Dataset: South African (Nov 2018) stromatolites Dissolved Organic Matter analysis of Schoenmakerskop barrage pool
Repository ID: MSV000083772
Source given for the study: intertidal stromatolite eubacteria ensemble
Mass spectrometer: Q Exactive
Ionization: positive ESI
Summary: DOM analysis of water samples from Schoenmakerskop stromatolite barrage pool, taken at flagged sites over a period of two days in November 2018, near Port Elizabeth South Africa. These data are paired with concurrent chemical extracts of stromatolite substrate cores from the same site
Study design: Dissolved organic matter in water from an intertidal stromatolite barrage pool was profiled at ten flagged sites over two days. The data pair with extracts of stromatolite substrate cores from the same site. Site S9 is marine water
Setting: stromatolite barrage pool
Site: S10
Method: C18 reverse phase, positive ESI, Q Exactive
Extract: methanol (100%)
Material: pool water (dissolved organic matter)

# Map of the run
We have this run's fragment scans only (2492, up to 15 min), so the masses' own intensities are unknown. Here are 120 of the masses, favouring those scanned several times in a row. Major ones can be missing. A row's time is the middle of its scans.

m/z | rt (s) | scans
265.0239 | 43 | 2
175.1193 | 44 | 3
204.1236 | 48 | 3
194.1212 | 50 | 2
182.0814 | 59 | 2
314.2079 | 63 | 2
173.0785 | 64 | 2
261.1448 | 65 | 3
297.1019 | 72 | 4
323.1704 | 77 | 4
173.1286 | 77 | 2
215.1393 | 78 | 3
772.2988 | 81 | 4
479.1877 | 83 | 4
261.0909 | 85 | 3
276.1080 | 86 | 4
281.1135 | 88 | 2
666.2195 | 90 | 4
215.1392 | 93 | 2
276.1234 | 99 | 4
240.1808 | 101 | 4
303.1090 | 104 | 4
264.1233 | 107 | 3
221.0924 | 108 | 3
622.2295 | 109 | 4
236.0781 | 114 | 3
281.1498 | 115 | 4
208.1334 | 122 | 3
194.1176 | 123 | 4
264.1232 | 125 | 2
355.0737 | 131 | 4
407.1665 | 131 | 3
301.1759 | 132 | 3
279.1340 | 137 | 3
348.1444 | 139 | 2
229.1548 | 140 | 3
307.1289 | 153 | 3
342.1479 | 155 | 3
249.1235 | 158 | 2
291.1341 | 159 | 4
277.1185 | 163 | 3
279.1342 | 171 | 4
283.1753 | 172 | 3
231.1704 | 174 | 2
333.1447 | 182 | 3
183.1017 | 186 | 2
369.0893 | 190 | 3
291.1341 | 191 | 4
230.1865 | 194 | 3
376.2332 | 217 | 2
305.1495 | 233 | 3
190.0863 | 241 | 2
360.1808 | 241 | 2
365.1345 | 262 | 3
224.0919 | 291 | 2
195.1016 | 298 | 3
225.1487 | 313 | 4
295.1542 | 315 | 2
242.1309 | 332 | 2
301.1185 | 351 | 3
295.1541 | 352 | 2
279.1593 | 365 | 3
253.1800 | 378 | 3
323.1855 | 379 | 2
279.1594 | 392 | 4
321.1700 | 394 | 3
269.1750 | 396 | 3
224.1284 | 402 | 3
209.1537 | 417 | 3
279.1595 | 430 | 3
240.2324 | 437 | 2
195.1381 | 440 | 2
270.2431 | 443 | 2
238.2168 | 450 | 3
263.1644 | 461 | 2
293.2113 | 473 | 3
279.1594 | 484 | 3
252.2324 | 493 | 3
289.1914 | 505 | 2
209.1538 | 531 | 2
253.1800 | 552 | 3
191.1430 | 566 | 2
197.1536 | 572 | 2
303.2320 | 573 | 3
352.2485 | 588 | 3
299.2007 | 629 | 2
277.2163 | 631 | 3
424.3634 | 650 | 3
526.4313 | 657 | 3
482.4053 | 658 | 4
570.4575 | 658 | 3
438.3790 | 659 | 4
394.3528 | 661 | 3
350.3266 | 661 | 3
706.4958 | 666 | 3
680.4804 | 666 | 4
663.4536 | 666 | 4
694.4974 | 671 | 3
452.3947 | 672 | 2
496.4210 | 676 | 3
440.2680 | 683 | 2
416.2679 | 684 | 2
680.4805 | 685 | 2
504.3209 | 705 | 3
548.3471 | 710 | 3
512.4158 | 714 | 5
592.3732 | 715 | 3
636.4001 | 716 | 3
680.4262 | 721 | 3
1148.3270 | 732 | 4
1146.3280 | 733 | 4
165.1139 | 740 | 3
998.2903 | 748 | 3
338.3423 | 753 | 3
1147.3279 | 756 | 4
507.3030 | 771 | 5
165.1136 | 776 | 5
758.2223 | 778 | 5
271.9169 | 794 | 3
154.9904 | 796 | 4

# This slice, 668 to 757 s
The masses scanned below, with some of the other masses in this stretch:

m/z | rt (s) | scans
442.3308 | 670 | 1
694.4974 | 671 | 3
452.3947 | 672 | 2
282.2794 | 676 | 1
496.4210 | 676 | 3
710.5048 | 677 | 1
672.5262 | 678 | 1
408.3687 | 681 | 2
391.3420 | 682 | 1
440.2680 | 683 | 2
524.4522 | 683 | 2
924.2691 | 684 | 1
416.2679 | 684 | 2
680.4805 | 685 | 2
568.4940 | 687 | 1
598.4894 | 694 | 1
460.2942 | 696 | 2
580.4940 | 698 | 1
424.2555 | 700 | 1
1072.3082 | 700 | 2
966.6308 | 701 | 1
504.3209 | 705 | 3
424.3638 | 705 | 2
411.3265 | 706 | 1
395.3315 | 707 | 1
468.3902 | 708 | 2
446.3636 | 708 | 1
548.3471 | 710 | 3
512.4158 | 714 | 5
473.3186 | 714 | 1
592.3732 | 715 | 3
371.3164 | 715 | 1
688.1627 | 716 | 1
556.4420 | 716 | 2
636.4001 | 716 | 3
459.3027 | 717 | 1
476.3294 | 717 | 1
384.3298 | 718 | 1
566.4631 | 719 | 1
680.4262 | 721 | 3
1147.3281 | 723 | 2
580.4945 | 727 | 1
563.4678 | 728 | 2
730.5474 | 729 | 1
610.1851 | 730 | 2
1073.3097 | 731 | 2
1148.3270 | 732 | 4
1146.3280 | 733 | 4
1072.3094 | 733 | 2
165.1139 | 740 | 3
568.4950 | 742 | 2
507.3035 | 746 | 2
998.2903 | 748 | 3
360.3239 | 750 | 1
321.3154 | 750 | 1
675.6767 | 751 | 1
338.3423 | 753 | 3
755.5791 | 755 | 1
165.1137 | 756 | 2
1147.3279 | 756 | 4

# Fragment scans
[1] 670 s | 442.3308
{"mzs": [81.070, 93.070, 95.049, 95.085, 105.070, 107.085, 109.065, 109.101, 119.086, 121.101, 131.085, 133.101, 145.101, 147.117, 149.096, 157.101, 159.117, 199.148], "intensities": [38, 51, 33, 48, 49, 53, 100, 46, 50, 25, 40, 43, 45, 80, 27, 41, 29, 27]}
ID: Composition C28H44NO3+; not identified further. Estimated probability 0.96.
Fragment ions:
- 81.070 C6H9+
- 93.070 C7H9+
- 95.049 C6H7O+
- 95.085 C7H11+
- 105.070 C8H9+
- 107.085 C8H11+
- 109.065 C7H9O+
- 109.101 C8H13+
- 119.086 C9H11+
- 131.085 C10H11+
- 145.101 C11H13+
- 147.117 C11H15+
- 149.096 C10H13O+
- 157.101 C12H13+
- 159.117 C12H15+
- 199.148 C15H19+

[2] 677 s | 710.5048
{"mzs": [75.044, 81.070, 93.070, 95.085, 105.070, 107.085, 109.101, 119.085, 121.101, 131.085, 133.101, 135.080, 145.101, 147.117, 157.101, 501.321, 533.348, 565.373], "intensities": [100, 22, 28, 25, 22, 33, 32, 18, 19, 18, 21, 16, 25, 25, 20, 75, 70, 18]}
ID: Fragments with one fitting formula: 157.101 C12H13+, 147.117 C11H15+, 145.101 C11H13+, 135.080 C9H11O+, 131.085 C10H11+, 119.085 C9H11+, 109.101 C8H13+, 107.085 C8H11+, 105.070 C8H9+, 95.085 C7H11+, 93.070 C7H9+, 81.070 C6H9+, 75.044 C3H7O2+.

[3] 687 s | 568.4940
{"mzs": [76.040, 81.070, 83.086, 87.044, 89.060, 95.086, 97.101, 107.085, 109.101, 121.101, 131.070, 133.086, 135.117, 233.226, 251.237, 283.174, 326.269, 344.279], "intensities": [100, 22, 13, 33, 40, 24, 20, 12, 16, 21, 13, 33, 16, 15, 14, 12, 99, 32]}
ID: C34H66NO5+; most likely C34H65NO5 as [M+H]+. No structure assigned. A better scan would help confirm this. Estimated probability 0.93.
Structure candidates for C34H65NO5 [M+H]+, most likely first:
- 0.43 CC(C)CCCCCCCCCCCC(=O)OC(CCCCCCCCCCCC(C)C)CC(=O)NCC(=O)O
- 0.57 other
Fragment ions:
- 76.040 C2H6NO2+
- 81.070 C6H9+
- 83.086 C6H11+
- 87.044 C4H7O2+
- 95.086 C7H11+
- 97.101 C7H13+
- 107.085 C8H11+
- 109.101 C8H13+
- 131.070 C6H11O3+
- 135.117 C10H15+
- 233.226 C17H29+
- 251.237 C17H31O+
- 326.269 C19H36NO3+
- 344.279 C19H38NO4+

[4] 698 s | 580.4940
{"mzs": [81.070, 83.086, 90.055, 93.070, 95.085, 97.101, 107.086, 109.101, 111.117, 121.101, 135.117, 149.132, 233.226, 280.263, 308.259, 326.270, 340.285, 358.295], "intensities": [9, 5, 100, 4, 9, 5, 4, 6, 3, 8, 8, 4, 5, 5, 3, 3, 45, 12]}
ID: Composition C35H66NO5+; not identified further. Estimated probability 1.00. Class: Carboxylic acids and derivatives.
Fragment ions:
- 81.070 C6H9+
- 83.086 C6H11+
- 90.055 C3H8NO2+
- 93.070 C7H9+
- 95.085 C7H11+
- 97.101 C7H13+
- 107.086 C8H11+
- 109.101 C8H13+
- 135.117 C10H15+
- 233.226 C17H29+
- 280.263 C18H34NO+
- 340.285 C20H38NO3+
- 358.295 C20H40NO4+

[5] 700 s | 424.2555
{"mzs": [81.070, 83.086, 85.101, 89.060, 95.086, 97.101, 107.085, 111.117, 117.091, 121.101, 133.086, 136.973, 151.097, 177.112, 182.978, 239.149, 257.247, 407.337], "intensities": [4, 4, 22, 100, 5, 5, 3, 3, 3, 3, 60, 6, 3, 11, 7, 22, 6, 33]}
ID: Tentative composition C20H42NO4S2+. This ion alone may not settle the call. Estimated probability 0.72.
Fragment ions:
- 85.101 C6H13+
- 95.086 C7H11+
- 97.101 C7H13+
- 136.973 C3H5O2S2+
- 182.978 C4H7O4S2+
- 257.247 C16H33O2+ (loss of C4H9NO2S2)

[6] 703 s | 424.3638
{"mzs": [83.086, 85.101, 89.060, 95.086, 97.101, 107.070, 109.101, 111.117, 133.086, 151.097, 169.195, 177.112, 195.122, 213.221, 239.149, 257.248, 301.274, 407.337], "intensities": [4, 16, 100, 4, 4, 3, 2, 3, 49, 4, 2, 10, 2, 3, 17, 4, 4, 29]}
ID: Laureth-5, CCCCCCCCCCCCOCCOCCOCCOCCOCCO or a close isomer (C22H46O6, [M+NH4]+). Estimated probability 0.95.
Structure candidates for C22H46O6 [M+NH4]+, most likely first:
- 0.41 Laureth-5, CCCCCCCCCCCCOCCOCCOCCOCCOCCO
- 0.59 other
Fragment ions:
- 83.086 C6H11+
- 85.101 C6H13+
- 239.149 C10H23O6+ (loss of C12H27N)
- 407.337 C22H47O6+ (loss of NH3)

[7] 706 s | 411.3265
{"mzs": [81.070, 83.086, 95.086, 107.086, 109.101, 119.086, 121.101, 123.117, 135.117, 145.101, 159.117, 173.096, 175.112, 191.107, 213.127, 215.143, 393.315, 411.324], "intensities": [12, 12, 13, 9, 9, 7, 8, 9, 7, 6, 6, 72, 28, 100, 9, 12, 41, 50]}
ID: Composition C28H43O2+; not identified further. Estimated probability 1.00. Class: Steroids and steroid derivatives.
Fragment ions:
- 81.070 C6H9+
- 83.086 C6H11+
- 95.086 C7H11+
- 107.086 C8H11+
- 109.101 C8H13+
- 119.086 C9H11+
- 123.117 C9H15+
- 135.117 C10H15+
- 145.101 C11H13+
- 159.117 C12H15+
- 173.096 C12H13O+
- 175.112 C12H15O+
- 191.107 C12H15O2+
- 213.127 C15H17O+ (loss of C13H26O)
- 215.143 C15H19O+ (loss of C13H24O)
- 393.315 C28H41O+ (loss of H2O)
- 411.324 precursor

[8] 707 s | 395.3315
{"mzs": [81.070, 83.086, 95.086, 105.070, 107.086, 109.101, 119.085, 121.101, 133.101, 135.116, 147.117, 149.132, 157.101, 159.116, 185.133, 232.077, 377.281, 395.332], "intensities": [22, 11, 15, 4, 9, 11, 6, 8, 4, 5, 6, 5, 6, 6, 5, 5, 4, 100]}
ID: Composition C28H43O+; not identified further. Estimated probability 1.00. Class: Steroids and steroid derivatives.
Structure candidates for C28H42O [M+H]+, most likely first:
- 0.09 ergosta-5,7,22,24(28)-tetraen-3beta-ol, C=C(C=CC(C)C1CCC2C3=CC=C4CC(O)CCC4(C)C3CCC21C)C(C)C
- 0.06 C=C(C=CC(C)C1CCC2C3=CC=C4CCCC(O)C4(C)C3CCC21C)C(C)C
- 0.85 other
Fragment ions:
- 81.070 C6H9+
- 83.086 C6H11+
- 95.086 C7H11+
- 105.070 C8H9+
- 107.086 C8H11+
- 109.101 C8H13+
- 119.085 C9H11+
- 135.116 C10H15+
- 147.117 C11H15+
- 149.132 C11H17+
- 157.101 C12H13+
- 159.116 C12H15+
- 185.133 C14H17+
- 395.332 precursor

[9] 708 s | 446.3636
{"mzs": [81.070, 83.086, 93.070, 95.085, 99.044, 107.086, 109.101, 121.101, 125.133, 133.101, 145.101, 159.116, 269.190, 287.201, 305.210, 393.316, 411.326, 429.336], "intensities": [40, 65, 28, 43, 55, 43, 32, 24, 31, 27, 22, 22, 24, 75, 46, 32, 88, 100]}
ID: Composition C28H48NO3+; not identified further. Estimated probability 1.00.
Fragment ions:
- 81.070 C6H9+
- 83.086 C6H11+
- 93.070 C7H9+
- 95.085 C7H11+
- 99.044 C5H7O2+
- 107.086 C8H11+
- 109.101 C8H13+
- 125.133 C9H17+
- 145.101 C11H13+
- 159.116 C12H15+
- 287.201 C19H27O2+ (loss of C9H21NO)
- 305.210 C19H29O3+ (loss of C9H19N)
- 393.316 C28H41O+ (loss of 2 H2O + NH3)
- 411.326 C28H43O2+ (loss of H2O + NH3)
- 429.336 C28H45O3+ (loss of NH3)

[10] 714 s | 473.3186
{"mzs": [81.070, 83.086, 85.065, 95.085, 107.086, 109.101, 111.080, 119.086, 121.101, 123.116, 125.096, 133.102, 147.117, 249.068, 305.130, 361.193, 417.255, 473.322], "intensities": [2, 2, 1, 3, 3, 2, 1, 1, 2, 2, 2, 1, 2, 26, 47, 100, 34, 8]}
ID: C29H46O3P+; most likely C29H45O3P as [M+H]+. No structure assigned. Estimated probability 0.91.
Structure candidates for C29H45O3P [M+H]+, most likely first:
- 0.25 CC(C)(C)c1ccc(OP(C)(=O)Oc2ccc(C(C)(C)C)cc2C(C)(C)C)c(C(C)(C)C)c1
- 0.14 bis(2,4-ditert-butylphenyl) methyl phosphite, COP(Oc1ccc(C(C)(C)C)cc1C(C)(C)C)Oc1ccc(C(C)(C)C)cc1C(C)(C)C
- 0.11 Cc1cc(C(C)(C)C)c(OP(O)Oc2ccc(C(C)(C)C)cc2C(C)(C)C)c(C(C)(C)C)c1
- 0.50 other
Fragment ions:
- 249.068 C13H14O3P+
- 305.130 C17H22O3P+ (loss of C12H24)
- 361.193 C21H30O3P+ (loss of C8H16)
- 417.255 C25H38O3P+ (loss of C4H8)
- 473.322 precursor

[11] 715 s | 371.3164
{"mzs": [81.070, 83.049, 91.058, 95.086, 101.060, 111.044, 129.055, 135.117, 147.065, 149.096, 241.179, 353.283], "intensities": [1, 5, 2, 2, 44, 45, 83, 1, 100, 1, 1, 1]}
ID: Level 2: Di(2-ethylhexyl) adipate | C22H42O4 | [M+H]+ | CCC(CCCC)COC(=O)CCCCC(=O)OCC(CC)CCCC.
Fragment ions:
- 101.060 C5H9O2+
- 111.044 C6H7O2+
- 129.055 C6H9O3+
- 147.065 C6H11O4+
- 241.179 C14H25O3+ (*C(=O)CCCCC(=O)OCC(CC)CCCC)

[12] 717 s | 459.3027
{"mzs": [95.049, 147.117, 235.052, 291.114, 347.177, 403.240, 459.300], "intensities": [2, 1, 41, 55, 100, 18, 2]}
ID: C28H44O3P+; most likely C28H43O3P as [M+H]+. No structure assigned. Estimated probability 0.90. Class: Benzene and substituted derivatives.
Structure candidates for C28H43O3P [M+H]+, most likely first:
- 0.49 bis(2,4-ditert-butylphenyl) hydrogen phosphite, CC(C)(C)c1ccc(OP(O)Oc2ccc(C(C)(C)C)cc2C(C)(C)C)c(C(C)(C)C)c1
- 0.03 bis(3,5-ditert-butylphenyl) hydrogen phosphite, CC(C)(C)c1cc(OP(O)Oc2cc(C(C)(C)C)cc(C(C)(C)C)c2)cc(C(C)(C)C)c1
- 0.03 bis(3,4-ditert-butylphenyl) hydrogen phosphite, CC(C)(C)c1ccc(OP(O)Oc2ccc(C(C)(C)C)c(C(C)(C)C)c2)cc1C(C)(C)C
- 0.45 other
Fragment ions:
- 235.052 C12H12O3P+
- 291.114 C16H20O3P+ (loss of C12H24)
- 347.177 C20H28O3P+ (loss of C8H16)
- 403.240 C24H36O3P+ (loss of C4H8)
- 459.300 precursor

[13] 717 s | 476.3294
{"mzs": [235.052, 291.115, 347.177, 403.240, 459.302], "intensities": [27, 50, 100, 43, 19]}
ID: Comes out with scan 12, and the two masses fit one molecule, C28H43O3P, as [M+H]+ there and [M+NH4]+ here. Tentatively bis(2,4-ditert-butylphenyl) hydrogen phosphite, CC(C)(C)c1ccc(OP(O)Oc2ccc(C(C)(C)C)cc2C(C)(C)C)c(C(C)(C)C)c1 (C28H43O3P, [M+NH4]+). Estimated probability 0.57. Class: Benzene and substituted derivatives.
Structure candidates for C28H43O3P [M+NH4]+, most likely first:
- 0.57 bis(2,4-ditert-butylphenyl) hydrogen phosphite, CC(C)(C)c1ccc(OP(O)Oc2ccc(C(C)(C)C)cc2C(C)(C)C)c(C(C)(C)C)c1
- 0.43 other
Fragment ions:
- 235.052 C12H12O3P+
- 291.115 C16H20O3P+ (loss of C12H27N)
- 347.177 C20H28O3P+ (loss of C8H19N)
- 403.240 C24H36O3P+ (loss of C4H11N)
- 459.302 C28H44O3P+ (loss of NH3)

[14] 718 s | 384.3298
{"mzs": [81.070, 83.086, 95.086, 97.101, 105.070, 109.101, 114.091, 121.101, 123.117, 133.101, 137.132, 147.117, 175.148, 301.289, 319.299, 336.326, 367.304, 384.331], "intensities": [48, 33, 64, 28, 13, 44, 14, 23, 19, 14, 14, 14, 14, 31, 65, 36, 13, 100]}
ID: C23H46NOS+; most likely C23H45NOS as [M+H]+. No structure assigned. Estimated probability 0.85.
Fragment ions:
- 81.070 C6H9+
- 83.086 C6H11+
- 95.086 C7H11+
- 97.101 C7H13+
- 105.070 C8H9+
- 109.101 C8H13+
- 114.091 C6H12NO+
- 123.117 C9H15+
- 137.132 C10H17+
- 147.117 C11H15+
- 175.148 C13H19+
- 301.289 C22H37+
- 319.299 C22H39O+
- 336.326 C22H42NO+ (loss of CH4S)
- 367.304 C23H43OS+ (loss of NH3)
- 384.331 precursor

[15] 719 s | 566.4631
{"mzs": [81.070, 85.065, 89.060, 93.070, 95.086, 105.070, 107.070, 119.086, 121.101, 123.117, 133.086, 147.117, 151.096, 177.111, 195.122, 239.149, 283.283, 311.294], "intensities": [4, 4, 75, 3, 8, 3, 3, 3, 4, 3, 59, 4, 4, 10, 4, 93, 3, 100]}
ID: C30H64NO8+; most likely C30H60O8 as [M+NH4]+. No structure assigned. Estimated probability 0.96.
Structure candidates for C30H60O8 [M+NH4]+, most likely first:
- 0.26 CCCCCCCCCCCCCCCCCC(=O)OCCOCCOCCOCCOCCOCCO
- 0.05 CCCCCCCCCCCCCCCCC(CCOCCOCCOCCOCCOCCO)C(=O)O
- 0.69 other
Fragment ions:
- 85.065 C5H9O+
- 95.086 C7H11+
- 147.117 C11H15+
- 151.096 C6H15O4+
- 195.122 C8H19O5+
- 239.149 C10H23O6+
- 311.294 C20H39O2+

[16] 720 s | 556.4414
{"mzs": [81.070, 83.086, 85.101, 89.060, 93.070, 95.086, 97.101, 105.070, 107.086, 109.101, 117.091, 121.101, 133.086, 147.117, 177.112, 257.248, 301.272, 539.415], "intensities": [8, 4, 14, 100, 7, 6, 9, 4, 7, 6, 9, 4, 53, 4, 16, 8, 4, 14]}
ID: Composition C28H62NO9+; not identified further. Estimated probability 1.00. Class: Organooxygen compounds.
Fragment ions:
- 81.070 C6H9+
- 85.101 C6H13+
- 89.060 C4H9O2+
- 93.070 C7H9+
- 95.086 C7H11+
- 97.101 C7H13+
- 107.086 C8H11+
- 109.101 C8H13+
- 117.091 C6H13O2+
- 147.117 C11H15+
- 177.112 C8H17O4+
- 257.248 C16H33O2+
- 539.415 C28H59O9+ (loss of NH3)

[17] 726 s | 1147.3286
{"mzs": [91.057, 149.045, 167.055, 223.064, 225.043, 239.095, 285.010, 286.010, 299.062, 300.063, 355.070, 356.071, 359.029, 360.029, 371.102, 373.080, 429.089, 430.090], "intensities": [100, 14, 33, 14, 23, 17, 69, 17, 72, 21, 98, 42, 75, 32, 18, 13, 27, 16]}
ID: Likely siloxane background ion. Estimated probability 0.95.

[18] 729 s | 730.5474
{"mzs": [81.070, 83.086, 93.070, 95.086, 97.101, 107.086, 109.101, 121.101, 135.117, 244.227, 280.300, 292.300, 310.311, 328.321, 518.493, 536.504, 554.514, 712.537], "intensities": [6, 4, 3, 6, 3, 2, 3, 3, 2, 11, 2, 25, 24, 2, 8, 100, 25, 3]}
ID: C40H76NO10+; most likely C40H75NO10 as [M+H]+. No structure assigned. Estimated probability 0.98.
Structure candidates for C40H75NO10 [M+H]+, most likely first:
- 0.45 CCCCCCC=CCCCCCCCCCC(O)C(COC1OC(C(=O)O)C(O)C(O)C1O)NC(=O)C(O)CCCCCCCCCCCC
- 0.55 other
Fragment ions:
- 81.070 C6H9+
- 95.086 C7H11+
- 244.227 C14H30NO2+
- 292.300 C20H38N+
- 310.311 C20H40NO+
- 518.493 C34H64NO2+
- 536.504 C34H66NO3+ (loss of C6H10O7)
- 554.514 C34H68NO4+ (loss of C6H8O6)

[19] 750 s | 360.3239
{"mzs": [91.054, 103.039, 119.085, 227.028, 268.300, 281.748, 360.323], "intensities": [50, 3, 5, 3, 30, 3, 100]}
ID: Tentatively the lipid FA 22:1 amide (C22H43NO, [M+Na]+). This ion alone may not settle the call. Estimated probability 0.53.
Fragment ions:
- 91.054 C7H7+
- 119.085 C9H11+
- 268.300 C18H38N+ (loss of C4H5NaO)
- 360.323 precursor

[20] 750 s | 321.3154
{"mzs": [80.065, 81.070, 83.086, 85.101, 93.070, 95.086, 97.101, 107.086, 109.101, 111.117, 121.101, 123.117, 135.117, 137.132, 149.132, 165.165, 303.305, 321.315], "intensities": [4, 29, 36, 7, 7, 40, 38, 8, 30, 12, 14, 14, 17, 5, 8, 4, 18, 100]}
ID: Composition C22H41O+; not identified further. May be an in-source fragment. Estimated probability 1.00.
Fragment ions:
- 81.070 C6H9+
- 83.086 C6H11+
- 85.101 C6H13+
- 93.070 C7H9+
- 95.086 C7H11+
- 97.101 C7H13+
- 107.086 C8H11+
- 109.101 C8H13+
- 111.117 C8H15+
- 123.117 C9H15+ (loss of C13H26O)
- 135.117 C10H15+ (loss of C12H26O)
- 137.132 C10H17+ (loss of C12H24O)
- 149.132 C11H17+ (loss of C11H24O)
- 165.165 C12H21+ (loss of C10H20O)
- 303.305 C22H39+ (loss of H2O)
- 321.315 precursor

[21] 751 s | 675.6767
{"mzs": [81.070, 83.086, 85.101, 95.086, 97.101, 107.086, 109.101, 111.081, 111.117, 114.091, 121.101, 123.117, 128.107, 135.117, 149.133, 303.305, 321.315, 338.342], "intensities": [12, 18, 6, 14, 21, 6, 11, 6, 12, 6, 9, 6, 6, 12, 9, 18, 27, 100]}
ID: Elutes with scan 19, and together they fit one molecule, C22H43NO, as [M+Na]+ there and [2M+H]+ here. The ion is then C44H87N2O2+.
Fragment ions:
- 81.070 C6H9+
- 83.086 C6H11+
- 85.101 C6H13+
- 95.086 C7H11+
- 97.101 C7H13+
- 107.086 C8H11+
- 109.101 C8H13+
- 111.081 C7H11O+
- 111.117 C8H15+
- 114.091 C6H12NO+
- 123.117 C9H15+
- 128.107 C7H14NO+
- 135.117 C10H15+
- 149.133 C11H17+
- 303.305 C22H39+
- 321.315 C22H41O+
- 338.342 C22H44NO+

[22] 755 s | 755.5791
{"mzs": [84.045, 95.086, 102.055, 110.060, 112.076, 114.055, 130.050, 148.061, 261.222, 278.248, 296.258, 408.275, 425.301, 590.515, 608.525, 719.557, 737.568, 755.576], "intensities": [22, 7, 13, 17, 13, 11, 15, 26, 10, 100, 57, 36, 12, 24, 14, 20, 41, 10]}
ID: Candidate ion formulas, none certain: C42H79N2O9+ 0.89. The first would be C42H78N2O9 as [M+H]+. Assuming C42H79N2O9+: fragments: 737.568 C42H77N2O8+, 719.557 C42H75N2O7+, 608.525 C37H70NO5+, 590.515 C37H68NO4+, 425.301 C23H41N2O5+, 408.275 C23H38NO5+, 296.258 C18H34NO2+, 278.248 C18H32NO+, 261.222 C18H29O+, 148.061 C5H10NO4+, 130.050 C5H8NO3+, 114.055 C5H8NO2+, 112.076 C6H10NO+, 110.060 C6H8NO+, 102.055 C4H8NO2+, 95.086 C7H11+, 84.045 C4H6NO+. Neutral losses: H2O to 737.568, 2 H2O to 719.557.

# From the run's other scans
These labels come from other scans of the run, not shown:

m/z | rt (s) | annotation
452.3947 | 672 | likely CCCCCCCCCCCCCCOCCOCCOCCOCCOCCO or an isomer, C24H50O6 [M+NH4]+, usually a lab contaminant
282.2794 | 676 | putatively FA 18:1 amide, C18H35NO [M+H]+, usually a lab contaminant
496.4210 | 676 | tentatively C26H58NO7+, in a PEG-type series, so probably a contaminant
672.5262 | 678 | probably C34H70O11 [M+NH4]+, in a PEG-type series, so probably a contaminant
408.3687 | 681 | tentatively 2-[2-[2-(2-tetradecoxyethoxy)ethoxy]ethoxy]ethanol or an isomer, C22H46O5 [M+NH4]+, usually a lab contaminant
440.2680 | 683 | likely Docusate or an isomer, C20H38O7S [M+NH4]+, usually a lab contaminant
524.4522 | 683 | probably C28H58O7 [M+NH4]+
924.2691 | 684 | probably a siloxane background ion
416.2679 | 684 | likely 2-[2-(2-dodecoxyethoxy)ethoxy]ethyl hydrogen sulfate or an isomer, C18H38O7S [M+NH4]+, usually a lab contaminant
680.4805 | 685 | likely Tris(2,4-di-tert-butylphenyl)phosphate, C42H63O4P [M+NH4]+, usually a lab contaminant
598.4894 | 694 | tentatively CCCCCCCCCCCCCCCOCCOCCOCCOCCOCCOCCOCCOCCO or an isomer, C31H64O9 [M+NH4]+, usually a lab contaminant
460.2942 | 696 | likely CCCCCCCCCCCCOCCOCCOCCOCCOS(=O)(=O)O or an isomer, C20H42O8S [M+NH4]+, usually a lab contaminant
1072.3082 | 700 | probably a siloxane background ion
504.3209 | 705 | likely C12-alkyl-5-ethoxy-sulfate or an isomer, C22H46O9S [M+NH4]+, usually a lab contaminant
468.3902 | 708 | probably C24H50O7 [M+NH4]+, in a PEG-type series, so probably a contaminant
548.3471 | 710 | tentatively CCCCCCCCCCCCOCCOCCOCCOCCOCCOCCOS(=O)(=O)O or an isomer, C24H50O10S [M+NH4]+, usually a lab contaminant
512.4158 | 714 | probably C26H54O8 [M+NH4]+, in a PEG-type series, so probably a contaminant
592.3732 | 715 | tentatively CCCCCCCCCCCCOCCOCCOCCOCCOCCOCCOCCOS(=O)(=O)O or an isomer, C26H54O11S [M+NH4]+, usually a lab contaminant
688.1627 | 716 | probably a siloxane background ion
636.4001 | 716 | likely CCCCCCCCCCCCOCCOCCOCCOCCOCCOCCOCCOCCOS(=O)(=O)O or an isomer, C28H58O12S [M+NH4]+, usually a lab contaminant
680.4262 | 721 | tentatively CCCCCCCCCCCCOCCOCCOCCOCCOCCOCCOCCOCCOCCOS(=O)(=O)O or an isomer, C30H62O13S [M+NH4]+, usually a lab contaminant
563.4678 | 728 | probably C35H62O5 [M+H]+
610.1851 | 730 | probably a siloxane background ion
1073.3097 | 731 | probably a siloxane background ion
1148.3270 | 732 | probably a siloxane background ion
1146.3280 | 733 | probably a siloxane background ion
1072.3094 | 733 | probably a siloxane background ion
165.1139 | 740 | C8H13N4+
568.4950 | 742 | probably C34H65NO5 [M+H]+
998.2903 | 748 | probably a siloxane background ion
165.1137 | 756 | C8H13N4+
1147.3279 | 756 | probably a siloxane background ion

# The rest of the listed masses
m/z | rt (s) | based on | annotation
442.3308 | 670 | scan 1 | C28H44NO3+
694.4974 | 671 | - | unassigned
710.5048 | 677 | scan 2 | unassigned
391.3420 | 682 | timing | probably [M+H]+ of the molecule that gives 408.3687 (C22H46O5), usually a lab contaminant
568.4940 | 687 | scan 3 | probably C34H65NO5 [M+H]+
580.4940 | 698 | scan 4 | C35H66NO5+
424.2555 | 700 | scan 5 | tentatively C20H42NO4S2+
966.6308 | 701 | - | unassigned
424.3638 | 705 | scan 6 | Laureth-5 or an isomer, C22H46O6 [M+NH4]+, usually a lab contaminant
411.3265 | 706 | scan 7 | C28H43O2+
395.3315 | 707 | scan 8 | C28H43O+
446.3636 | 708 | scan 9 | C28H48NO3+
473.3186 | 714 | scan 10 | probably C29H45O3P [M+H]+
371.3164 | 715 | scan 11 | putatively Di(2-ethylhexyl) adipate, C22H42O4 [M+H]+, usually a lab contaminant
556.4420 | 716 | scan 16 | C28H62NO9+, in a PEG-type series, so probably a contaminant
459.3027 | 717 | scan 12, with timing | probably [M+H]+ of the molecule that gives 476.3294 (C28H43O3P), usually a lab contaminant
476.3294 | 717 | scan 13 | tentatively bis(2,4-ditert-butylphenyl) hydrogen phosphite, C28H43O3P [M+NH4]+, usually a lab contaminant
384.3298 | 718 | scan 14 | probably C23H45NOS [M+H]+
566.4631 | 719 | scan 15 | probably C30H60O8 [M+NH4]+
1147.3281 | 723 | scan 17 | probably a siloxane background ion
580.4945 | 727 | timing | probably [M+NH4]+ of the molecule that gives 563.4678 (C35H62O5)
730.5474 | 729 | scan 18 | probably C40H75NO10 [M+H]+
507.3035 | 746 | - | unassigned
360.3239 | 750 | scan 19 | tentatively FA 22:1 amide, C22H43NO [M+Na]+, usually a lab contaminant
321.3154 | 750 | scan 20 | C22H41O+
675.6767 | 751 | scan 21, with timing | probably [2M+H]+ of the molecule that gives 360.3239 (tentatively FA 22:1 amide), usually a lab contaminant
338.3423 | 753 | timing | probably [M+H]+ of the molecule that gives 360.3239 (tentatively FA 22:1 amide), usually a lab contaminant
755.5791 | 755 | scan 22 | unassigned

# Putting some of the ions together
- At 681 s, 2 masses probably come from one molecule, tentatively 2-[2-[2-(2-tetradecoxyethoxy)ethoxy]ethoxy]ethanol or an isomer (C22H46O5), usually a lab contaminant: 408.3687 [M+NH4]+ and 391.3420 [M+H]+.
- At 717 s, 2 masses probably come from one molecule, tentatively bis(2,4-ditert-butylphenyl) hydrogen phosphite (C28H43O3P), usually a lab contaminant: 476.3294 [M+NH4]+ and 459.3027 [M+H]+.
- At 728 s, 2 masses probably come from one molecule, C35H62O5: 563.4678 [M+H]+ and 580.4945 [M+NH4]+.
- At 750 s, 3 masses probably come from one molecule, tentatively FA 22:1 amide (C22H43NO), usually a lab contaminant: 360.3239 [M+Na]+, 338.3423 [M+H]+ and 675.6767 [2M+H]+.